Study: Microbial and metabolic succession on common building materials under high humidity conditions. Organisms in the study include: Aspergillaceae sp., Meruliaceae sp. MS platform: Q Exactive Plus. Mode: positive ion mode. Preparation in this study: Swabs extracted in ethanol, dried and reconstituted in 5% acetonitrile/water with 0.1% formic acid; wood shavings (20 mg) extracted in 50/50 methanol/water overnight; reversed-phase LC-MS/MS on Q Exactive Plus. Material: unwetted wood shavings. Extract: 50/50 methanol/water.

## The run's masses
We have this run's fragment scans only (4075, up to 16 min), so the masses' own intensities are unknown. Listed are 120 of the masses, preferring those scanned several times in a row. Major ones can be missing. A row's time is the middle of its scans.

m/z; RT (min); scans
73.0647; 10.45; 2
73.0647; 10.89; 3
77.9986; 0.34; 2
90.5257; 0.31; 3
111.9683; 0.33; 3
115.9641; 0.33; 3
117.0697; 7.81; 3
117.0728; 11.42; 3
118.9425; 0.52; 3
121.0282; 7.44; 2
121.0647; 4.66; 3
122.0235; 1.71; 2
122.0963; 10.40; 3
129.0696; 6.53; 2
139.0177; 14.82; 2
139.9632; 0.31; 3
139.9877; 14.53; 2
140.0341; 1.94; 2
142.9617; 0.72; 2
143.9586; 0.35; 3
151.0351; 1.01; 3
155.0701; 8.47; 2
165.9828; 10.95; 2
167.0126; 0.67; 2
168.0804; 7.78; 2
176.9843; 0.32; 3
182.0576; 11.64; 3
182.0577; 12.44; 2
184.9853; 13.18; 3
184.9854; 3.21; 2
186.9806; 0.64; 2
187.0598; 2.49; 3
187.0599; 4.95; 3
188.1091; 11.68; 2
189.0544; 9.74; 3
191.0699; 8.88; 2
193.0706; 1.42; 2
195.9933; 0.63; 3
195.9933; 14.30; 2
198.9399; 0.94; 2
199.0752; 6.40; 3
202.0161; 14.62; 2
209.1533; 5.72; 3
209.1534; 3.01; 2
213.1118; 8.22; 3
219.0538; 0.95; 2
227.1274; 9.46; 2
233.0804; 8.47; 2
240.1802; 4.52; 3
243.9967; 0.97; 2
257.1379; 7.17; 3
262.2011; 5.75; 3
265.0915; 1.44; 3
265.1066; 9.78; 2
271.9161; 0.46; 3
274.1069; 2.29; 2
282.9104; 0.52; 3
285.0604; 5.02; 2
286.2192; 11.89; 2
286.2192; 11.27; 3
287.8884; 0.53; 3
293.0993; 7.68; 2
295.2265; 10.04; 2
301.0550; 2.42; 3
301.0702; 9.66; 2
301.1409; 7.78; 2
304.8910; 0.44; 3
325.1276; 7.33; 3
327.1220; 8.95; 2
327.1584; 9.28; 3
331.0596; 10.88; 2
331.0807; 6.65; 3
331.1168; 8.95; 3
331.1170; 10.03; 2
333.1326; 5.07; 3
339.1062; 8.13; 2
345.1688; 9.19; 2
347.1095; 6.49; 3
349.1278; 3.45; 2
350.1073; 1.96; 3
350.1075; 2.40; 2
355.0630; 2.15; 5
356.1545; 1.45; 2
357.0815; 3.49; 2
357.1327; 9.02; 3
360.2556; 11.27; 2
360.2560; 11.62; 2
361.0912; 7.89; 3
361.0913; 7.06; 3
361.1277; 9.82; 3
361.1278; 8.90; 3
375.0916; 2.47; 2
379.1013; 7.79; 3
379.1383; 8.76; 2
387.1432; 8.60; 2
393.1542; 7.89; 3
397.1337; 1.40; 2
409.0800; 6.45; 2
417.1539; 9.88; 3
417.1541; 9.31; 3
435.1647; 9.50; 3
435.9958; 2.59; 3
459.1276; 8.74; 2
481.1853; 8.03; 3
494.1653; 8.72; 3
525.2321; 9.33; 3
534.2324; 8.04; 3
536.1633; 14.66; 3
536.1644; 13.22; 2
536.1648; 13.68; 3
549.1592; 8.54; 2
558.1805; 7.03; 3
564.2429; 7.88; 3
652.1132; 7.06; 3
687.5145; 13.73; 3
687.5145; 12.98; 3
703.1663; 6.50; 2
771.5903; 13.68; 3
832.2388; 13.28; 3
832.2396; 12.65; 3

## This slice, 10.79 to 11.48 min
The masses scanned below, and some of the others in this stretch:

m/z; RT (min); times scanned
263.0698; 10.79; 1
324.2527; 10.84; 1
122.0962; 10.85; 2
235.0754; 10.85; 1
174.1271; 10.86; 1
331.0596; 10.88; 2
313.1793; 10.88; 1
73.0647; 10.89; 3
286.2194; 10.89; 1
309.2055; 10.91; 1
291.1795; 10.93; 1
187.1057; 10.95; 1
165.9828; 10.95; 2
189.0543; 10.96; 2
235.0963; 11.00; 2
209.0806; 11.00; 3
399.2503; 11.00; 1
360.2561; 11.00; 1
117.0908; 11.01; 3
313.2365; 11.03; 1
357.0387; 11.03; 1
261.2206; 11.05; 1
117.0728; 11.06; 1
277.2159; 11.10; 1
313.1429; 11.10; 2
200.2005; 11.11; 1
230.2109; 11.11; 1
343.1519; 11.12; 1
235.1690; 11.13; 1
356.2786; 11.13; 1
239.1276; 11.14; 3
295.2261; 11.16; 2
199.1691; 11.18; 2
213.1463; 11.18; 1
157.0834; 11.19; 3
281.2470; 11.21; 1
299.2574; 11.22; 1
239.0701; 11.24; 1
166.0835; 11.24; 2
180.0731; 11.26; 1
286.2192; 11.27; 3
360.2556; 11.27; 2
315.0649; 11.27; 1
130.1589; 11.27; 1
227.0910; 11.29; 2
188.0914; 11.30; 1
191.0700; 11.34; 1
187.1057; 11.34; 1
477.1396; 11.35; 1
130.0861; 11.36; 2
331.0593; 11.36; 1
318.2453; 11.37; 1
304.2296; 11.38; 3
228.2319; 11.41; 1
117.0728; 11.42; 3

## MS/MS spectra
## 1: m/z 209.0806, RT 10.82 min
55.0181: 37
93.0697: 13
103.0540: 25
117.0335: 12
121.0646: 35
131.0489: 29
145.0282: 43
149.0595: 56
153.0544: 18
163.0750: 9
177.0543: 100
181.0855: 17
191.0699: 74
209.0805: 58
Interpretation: Sinapaldehyde, C11H12O4, [M+H]+, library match (level 2). SMILES COc1cc(C=CC=O)cc(OC)c1O. Class: Phenols.

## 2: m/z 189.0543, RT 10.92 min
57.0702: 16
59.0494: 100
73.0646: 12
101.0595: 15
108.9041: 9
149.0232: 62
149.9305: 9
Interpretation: Formula only (level 4): ion C11H9O3+; adduct uncertain.

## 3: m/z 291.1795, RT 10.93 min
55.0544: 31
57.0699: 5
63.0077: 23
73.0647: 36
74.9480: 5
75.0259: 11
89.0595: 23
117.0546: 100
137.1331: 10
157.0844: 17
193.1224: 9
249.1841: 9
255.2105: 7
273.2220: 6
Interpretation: C14H27O6+; most likely C14H26O6 as [M+H]+. No structure assigned.
Candidates for C14H26O6 [M+H]+, with the chance of each:
  CC(OC(=O)OC(C)(C)C)C(C)OC(=O)OC(C)(C)C: 0.08
  CC(C)COC(=O)OC(C)C(C)OC(=O)OCC(C)C: 0.04
  butan-2-yl 3-butan-2-yloxycarbonyloxybutan-2-yl carbonate, CCC(C)OC(=O)OC(C)C(C)OC(=O)OC(C)CC: 0.04
  not listed: 0.84

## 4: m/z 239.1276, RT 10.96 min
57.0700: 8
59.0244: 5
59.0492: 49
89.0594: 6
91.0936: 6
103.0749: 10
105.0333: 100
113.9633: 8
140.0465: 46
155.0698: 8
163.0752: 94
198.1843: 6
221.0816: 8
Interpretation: C13H19O4+; most likely C13H18O4 as [M+H]+. No structure assigned.
Candidates for C13H18O4 [M+H]+, with the chance of each:
  2-[2-(2-methoxyethoxy)ethoxy]-1-phenylethanone, COCCOCCOCC(=O)c1ccccc1: 0.14
  1-(2-hydroxypropoxy)propan-2-yl benzoate, CC(O)COCC(C)OC(=O)c1ccccc1: 0.09
  not listed: 0.77

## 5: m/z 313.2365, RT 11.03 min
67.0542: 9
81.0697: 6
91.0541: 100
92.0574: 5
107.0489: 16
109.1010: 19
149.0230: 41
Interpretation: Best ion formula, uncertain: C18H33O4+. This scan alone may not settle the call.

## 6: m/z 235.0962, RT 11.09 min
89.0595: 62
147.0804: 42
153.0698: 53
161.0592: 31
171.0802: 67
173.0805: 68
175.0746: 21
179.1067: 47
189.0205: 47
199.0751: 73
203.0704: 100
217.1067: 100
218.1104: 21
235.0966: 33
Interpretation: Precursor loses CH4O to 203.0704, 2 H2O to 199.0751, C2H4O2 to 175.0746, CH2O2 + H2O to 171.0802. C13H15O4+; most likely C13H14O4 as [M+H]+. No structure assigned.

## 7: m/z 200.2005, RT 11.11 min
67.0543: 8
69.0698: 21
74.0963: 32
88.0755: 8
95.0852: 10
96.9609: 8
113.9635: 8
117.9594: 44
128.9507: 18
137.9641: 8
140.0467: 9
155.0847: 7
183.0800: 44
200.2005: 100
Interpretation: C12H26NO+; most likely C12H25NO as [M+H]+. No structure assigned.

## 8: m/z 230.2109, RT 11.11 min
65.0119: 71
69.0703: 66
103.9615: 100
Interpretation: Best ion formula, uncertain: C13H28NO2+. This scan alone may not settle the call.

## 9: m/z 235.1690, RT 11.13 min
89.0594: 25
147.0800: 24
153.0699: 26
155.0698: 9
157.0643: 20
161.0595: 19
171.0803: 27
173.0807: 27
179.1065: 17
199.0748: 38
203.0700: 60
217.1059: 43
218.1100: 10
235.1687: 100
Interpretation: Precursor loses C4H8 to 179.1065. Best ion formula, uncertain: C15H23O2+. This scan alone may not settle the call. Some main peaks are unassigned, so the spectrum may be mixed.

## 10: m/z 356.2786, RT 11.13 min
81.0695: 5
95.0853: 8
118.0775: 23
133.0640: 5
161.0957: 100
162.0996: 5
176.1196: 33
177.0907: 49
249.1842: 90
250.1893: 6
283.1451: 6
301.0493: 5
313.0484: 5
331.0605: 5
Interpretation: [M+NH4]+ of C20H34O4; best candidate, uncertain: 1,4-bis(2-tert-butylperoxypropan-2-yl)benzene, CC(C)(C)OOC(C)(C)c1ccc(C(C)(C)OOC(C)(C)C)cc1.
Candidates for C20H34O4 [M+NH4]+, with the chance of each:
  1,4-bis(2-tert-butylperoxypropan-2-yl)benzene, CC(C)(C)OOC(C)(C)c1ccc(C(C)(C)OOC(C)(C)C)cc1: 0.55
  not listed: 0.45

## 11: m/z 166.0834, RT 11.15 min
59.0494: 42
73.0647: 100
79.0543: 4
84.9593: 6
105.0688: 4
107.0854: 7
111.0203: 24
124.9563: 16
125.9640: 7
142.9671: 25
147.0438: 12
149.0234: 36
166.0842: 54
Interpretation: Best ion formula, uncertain: C7H13NNaO2+. Another ion of the same compound would help confirm this.

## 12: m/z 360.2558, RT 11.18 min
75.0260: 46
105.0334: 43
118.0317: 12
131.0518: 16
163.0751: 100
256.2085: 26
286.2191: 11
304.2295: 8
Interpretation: Ranked ion formulas (unconfirmed): C19H38NO3S+, score 0.69. If right, neutral C19H37NO3S, [M+H]+.

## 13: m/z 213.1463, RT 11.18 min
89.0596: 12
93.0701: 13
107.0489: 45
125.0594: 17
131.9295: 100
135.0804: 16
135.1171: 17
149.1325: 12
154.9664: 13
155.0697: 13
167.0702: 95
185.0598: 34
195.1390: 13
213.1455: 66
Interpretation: Best ion formula, uncertain: C10H22NaO3+. Another ion of the same compound would help confirm this.

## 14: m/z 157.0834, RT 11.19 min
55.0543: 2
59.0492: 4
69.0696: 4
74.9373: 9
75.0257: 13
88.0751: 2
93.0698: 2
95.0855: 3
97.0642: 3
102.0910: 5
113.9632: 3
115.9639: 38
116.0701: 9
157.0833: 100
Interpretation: Composition C6H14NaO3+; not identified further. Another ion of the same compound would help confirm this.

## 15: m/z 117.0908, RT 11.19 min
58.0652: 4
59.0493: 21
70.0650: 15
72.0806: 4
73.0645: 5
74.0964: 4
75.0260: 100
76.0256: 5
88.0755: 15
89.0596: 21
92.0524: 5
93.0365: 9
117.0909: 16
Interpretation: Precursor loses C2H4 to 89.0596. Low-mass fragments fit 89.0596 C4H9O2+, 88.0755 C4H10NO+, 73.0645 C4H9O+, 70.0650 C4H8N+, 59.0493 C3H7O+. Possible markers: 89.0596 (polyethylene glycol unit).

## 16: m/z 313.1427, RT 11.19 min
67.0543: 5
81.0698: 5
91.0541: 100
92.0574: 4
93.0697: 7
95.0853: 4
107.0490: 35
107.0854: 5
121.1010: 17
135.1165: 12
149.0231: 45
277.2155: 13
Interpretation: C19H21O4+; most likely C19H20O4 as [M+H]+. No structure assigned.

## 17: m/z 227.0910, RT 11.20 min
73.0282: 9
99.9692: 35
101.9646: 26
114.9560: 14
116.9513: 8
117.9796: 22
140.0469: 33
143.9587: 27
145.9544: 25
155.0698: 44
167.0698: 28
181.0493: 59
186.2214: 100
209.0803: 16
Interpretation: Precursor loses H2O to 209.0803, C2H6O to 181.0493, C2H4O2 to 167.0698. C11H15O5+; most likely C11H14O5 as [M+H]+. No structure assigned. Some main peaks are unassigned, so the spectrum may be mixed.

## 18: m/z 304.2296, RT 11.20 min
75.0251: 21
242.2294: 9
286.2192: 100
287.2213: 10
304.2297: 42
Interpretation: Precursor loses H2O to 286.2192. Ranked ion formulas (unconfirmed): C16H34NO2S+, score 0.11.

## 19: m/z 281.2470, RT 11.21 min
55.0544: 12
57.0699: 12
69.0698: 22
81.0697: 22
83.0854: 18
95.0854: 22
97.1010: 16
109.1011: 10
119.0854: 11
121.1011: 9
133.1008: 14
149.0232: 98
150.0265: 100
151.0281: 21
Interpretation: Composition C18H33O2+; not identified further. Some main peaks are unassigned, so the spectrum may be mixed.

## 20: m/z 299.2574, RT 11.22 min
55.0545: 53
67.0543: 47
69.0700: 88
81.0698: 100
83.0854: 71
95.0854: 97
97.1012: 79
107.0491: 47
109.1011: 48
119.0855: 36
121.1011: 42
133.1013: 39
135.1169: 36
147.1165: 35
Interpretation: Composition C18H35O3+; not identified further.

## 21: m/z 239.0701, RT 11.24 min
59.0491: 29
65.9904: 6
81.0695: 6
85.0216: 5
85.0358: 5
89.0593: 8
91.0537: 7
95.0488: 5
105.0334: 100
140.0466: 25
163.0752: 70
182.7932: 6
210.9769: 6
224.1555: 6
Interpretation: Composition C15H11O3+; not identified further.

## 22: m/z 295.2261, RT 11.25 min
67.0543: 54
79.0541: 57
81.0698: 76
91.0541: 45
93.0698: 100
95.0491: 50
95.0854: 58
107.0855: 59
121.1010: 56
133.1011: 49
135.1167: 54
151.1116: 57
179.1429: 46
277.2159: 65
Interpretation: Precursor loses H2O to 277.2159. A weak lead: FA 18:3;O, C18H30O3, [M+H]+.

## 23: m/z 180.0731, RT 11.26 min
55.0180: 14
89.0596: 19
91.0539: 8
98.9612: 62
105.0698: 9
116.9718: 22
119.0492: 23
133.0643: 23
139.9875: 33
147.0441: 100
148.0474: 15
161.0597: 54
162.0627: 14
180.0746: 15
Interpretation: Low-mass fragments fit 105.0698 C8H9+, 89.0596 C4H9O2+, 55.0180 C3H3O+. Possible markers: 89.0596 (polyethylene glycol unit).

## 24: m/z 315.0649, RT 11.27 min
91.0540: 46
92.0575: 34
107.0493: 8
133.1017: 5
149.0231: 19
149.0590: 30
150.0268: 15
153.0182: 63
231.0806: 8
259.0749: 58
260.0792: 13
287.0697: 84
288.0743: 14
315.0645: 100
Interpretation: Precursor loses CO to 287.0697. Best ion formula, uncertain: C20H11O4+.

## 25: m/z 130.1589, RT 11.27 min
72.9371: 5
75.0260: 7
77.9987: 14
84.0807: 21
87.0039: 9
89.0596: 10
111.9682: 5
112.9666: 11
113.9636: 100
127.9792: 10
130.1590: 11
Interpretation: Best ion formula, uncertain: C8H20N+. May be an in-source fragment. Some main peaks are unassigned, so the spectrum may be mixed.

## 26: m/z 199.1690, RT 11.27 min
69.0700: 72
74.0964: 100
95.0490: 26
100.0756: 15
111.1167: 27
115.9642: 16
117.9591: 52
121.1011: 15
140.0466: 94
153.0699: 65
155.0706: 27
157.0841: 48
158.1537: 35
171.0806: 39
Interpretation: C12H23O2+; most likely C12H22O2 as [M+H]+. No structure assigned. Some main peaks are unassigned, so the spectrum may be mixed.

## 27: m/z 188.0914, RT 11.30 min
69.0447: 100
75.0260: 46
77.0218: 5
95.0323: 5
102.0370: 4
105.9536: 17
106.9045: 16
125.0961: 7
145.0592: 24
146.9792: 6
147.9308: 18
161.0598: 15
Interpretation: Low-mass fragments fit 125.0961 C8H13O+, 69.0447 C3H5N2+.

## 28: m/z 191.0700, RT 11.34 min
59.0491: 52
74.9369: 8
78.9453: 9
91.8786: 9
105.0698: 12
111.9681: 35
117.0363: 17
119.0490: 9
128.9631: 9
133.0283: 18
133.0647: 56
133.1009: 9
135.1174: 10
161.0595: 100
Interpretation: Precursor loses CH2O to 161.0595, C3H2O3 to 105.0698. Best ion formula, uncertain: C11H11O3+.

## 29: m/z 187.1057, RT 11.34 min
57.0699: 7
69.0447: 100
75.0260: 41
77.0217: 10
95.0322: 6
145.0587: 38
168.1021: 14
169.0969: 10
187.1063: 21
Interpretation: Precursor loses C3H6 to 145.0587. Low-mass fragments fit 169.0969 C8H13N2O2+, 69.0447 C3H5N2+, 57.0699 C4H9+.

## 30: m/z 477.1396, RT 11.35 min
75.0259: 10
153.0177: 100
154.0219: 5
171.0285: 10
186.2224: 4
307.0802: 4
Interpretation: C23H25O11+; most likely C23H24O11 as [M+H]+. No structure assigned.
Candidates for C23H24O11 [M+H]+, with the chance of each:
  O=C(OCC1OC(OC2CCC(=O)c3ccccc32)C(O)C(O)C1O)c1cc(O)c(O)c(O)c1: 0.26
  not listed: 0.74

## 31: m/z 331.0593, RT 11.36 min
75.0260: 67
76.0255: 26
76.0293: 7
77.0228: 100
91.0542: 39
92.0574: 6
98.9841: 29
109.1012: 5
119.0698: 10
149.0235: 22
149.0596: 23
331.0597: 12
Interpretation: Low-mass fragments fit 119.0698 C5H11O3+, 109.1012 C8H13+, 91.0542 C7H7+, 77.0228 C2H5O3+. Possible markers: 91.0542 (benzyl or tropylium).

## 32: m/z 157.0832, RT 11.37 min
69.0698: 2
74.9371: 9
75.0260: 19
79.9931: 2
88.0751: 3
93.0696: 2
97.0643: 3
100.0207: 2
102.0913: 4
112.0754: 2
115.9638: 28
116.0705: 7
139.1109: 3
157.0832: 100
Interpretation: Composition C6H14NaO3+; not identified further. Another ion of the same compound would help confirm this.

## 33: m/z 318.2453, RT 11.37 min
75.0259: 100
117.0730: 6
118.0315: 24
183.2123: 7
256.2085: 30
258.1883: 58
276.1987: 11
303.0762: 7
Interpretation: Precursor loses C3H6 to 276.1987. Ranked ion formulas (unconfirmed): C17H36NO2S+, score 0.10.

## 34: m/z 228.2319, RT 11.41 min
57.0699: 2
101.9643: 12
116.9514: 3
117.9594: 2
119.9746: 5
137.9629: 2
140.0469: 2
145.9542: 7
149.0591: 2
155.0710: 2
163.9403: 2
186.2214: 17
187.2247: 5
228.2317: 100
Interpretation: Precursor loses C2H2O to 186.2214. C14H30NO+; most likely C14H29NO as [M+H]+. No structure assigned.

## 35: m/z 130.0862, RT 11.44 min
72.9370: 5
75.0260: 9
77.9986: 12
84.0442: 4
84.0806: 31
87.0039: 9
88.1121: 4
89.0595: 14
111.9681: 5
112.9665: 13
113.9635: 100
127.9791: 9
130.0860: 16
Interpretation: Precursor loses CH2O2 to 84.0806. C6H12NO2+; most likely C6H11NO2 as [M+H]+. No structure assigned. Some main peaks are unassigned, so the spectrum may be mixed.

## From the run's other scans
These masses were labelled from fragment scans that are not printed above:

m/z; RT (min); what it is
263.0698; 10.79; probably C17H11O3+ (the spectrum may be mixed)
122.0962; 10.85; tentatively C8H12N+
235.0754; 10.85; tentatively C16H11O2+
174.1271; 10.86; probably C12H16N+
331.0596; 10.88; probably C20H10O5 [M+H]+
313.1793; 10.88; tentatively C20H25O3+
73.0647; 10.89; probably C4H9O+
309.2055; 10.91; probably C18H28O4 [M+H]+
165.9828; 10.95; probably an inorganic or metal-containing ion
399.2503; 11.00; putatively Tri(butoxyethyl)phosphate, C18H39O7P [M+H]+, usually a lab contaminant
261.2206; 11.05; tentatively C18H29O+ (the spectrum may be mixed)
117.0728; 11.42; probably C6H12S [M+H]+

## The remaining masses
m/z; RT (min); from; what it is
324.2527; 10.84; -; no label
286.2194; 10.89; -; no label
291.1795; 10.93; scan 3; probably C14H26O6 [M+H]+
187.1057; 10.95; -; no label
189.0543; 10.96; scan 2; C11H9O3+
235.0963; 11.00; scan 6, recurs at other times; probably C13H14O4 [M+H]+ (perhaps background, or a peak's tail)
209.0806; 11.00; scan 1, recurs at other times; putatively Sinapaldehyde, C11H12O4 [M+H]+ (perhaps background, or a peak's tail)
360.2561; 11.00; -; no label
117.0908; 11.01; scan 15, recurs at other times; no label (perhaps background, or a peak's tail)
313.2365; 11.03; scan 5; tentatively C18H33O4+
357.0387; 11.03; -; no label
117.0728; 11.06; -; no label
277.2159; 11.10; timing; probably [M+H-H2O]+ of the molecule that gives 295.2261 (tentatively FA 18:3;O)
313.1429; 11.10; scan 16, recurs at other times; probably C19H20O4 [M+H]+ (perhaps background, or a peak's tail)
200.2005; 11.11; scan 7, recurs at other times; probably C12H25NO [M+H]+ (perhaps background, or a peak's tail)
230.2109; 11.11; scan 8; tentatively C13H28NO2+
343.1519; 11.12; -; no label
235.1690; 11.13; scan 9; tentatively C15H23O2+ (the spectrum may be mixed)
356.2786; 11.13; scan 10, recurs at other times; tentatively 1,4-bis(2-tert-butylperoxypropan-2-yl)benzene, C20H34O4 [M+NH4]+, usually a lab contaminant (perhaps background, or a peak's tail)
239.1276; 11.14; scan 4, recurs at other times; probably C13H18O4 [M+H]+ (perhaps background, or a peak's tail)
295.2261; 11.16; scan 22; tentatively FA 18:3;O, C18H30O3 [M+H]+
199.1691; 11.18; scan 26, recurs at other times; probably C12H22O2 [M+H]+ (the spectrum may be mixed) (perhaps background, or a peak's tail)
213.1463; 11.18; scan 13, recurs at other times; tentatively C10H22NaO3+ (perhaps background, or a peak's tail)
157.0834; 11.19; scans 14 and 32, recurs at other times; probably C6H14NaO3+ (perhaps background, or a peak's tail)
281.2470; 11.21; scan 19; probably C18H33O2+ (the spectrum may be mixed)
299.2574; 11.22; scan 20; C18H35O3+
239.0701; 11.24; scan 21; probably C15H11O3+
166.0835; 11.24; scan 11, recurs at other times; tentatively C7H13NNaO2+ (perhaps background, or a peak's tail)
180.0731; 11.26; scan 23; no label
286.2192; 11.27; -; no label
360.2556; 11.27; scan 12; no label
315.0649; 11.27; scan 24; tentatively C20H11O4+
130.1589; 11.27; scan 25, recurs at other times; tentatively C8H20N+ (the spectrum may be mixed) (perhaps background, or a peak's tail)
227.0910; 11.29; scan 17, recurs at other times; probably C11H14O5 [M+H]+ (the spectrum may be mixed) (perhaps background, or a peak's tail)
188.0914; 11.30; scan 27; no label
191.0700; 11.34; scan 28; tentatively C11H11O3+
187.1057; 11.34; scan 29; no label
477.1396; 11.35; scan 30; probably C23H24O11 [M+H]+
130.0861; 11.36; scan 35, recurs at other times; probably C6H11NO2 [M+H]+ (the spectrum may be mixed) (perhaps background, or a peak's tail)
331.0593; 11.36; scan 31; no label
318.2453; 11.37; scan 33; no label
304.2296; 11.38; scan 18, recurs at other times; no label (perhaps background, or a peak's tail)
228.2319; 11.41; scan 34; probably C14H29NO [M+H]+

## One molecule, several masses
- At 11.16 min, 2 masses probably come from one molecule, tentatively FA 18:3;O (C18H30O3): 295.2261 [M+H]+ and 277.2159 [M+H-H2O]+.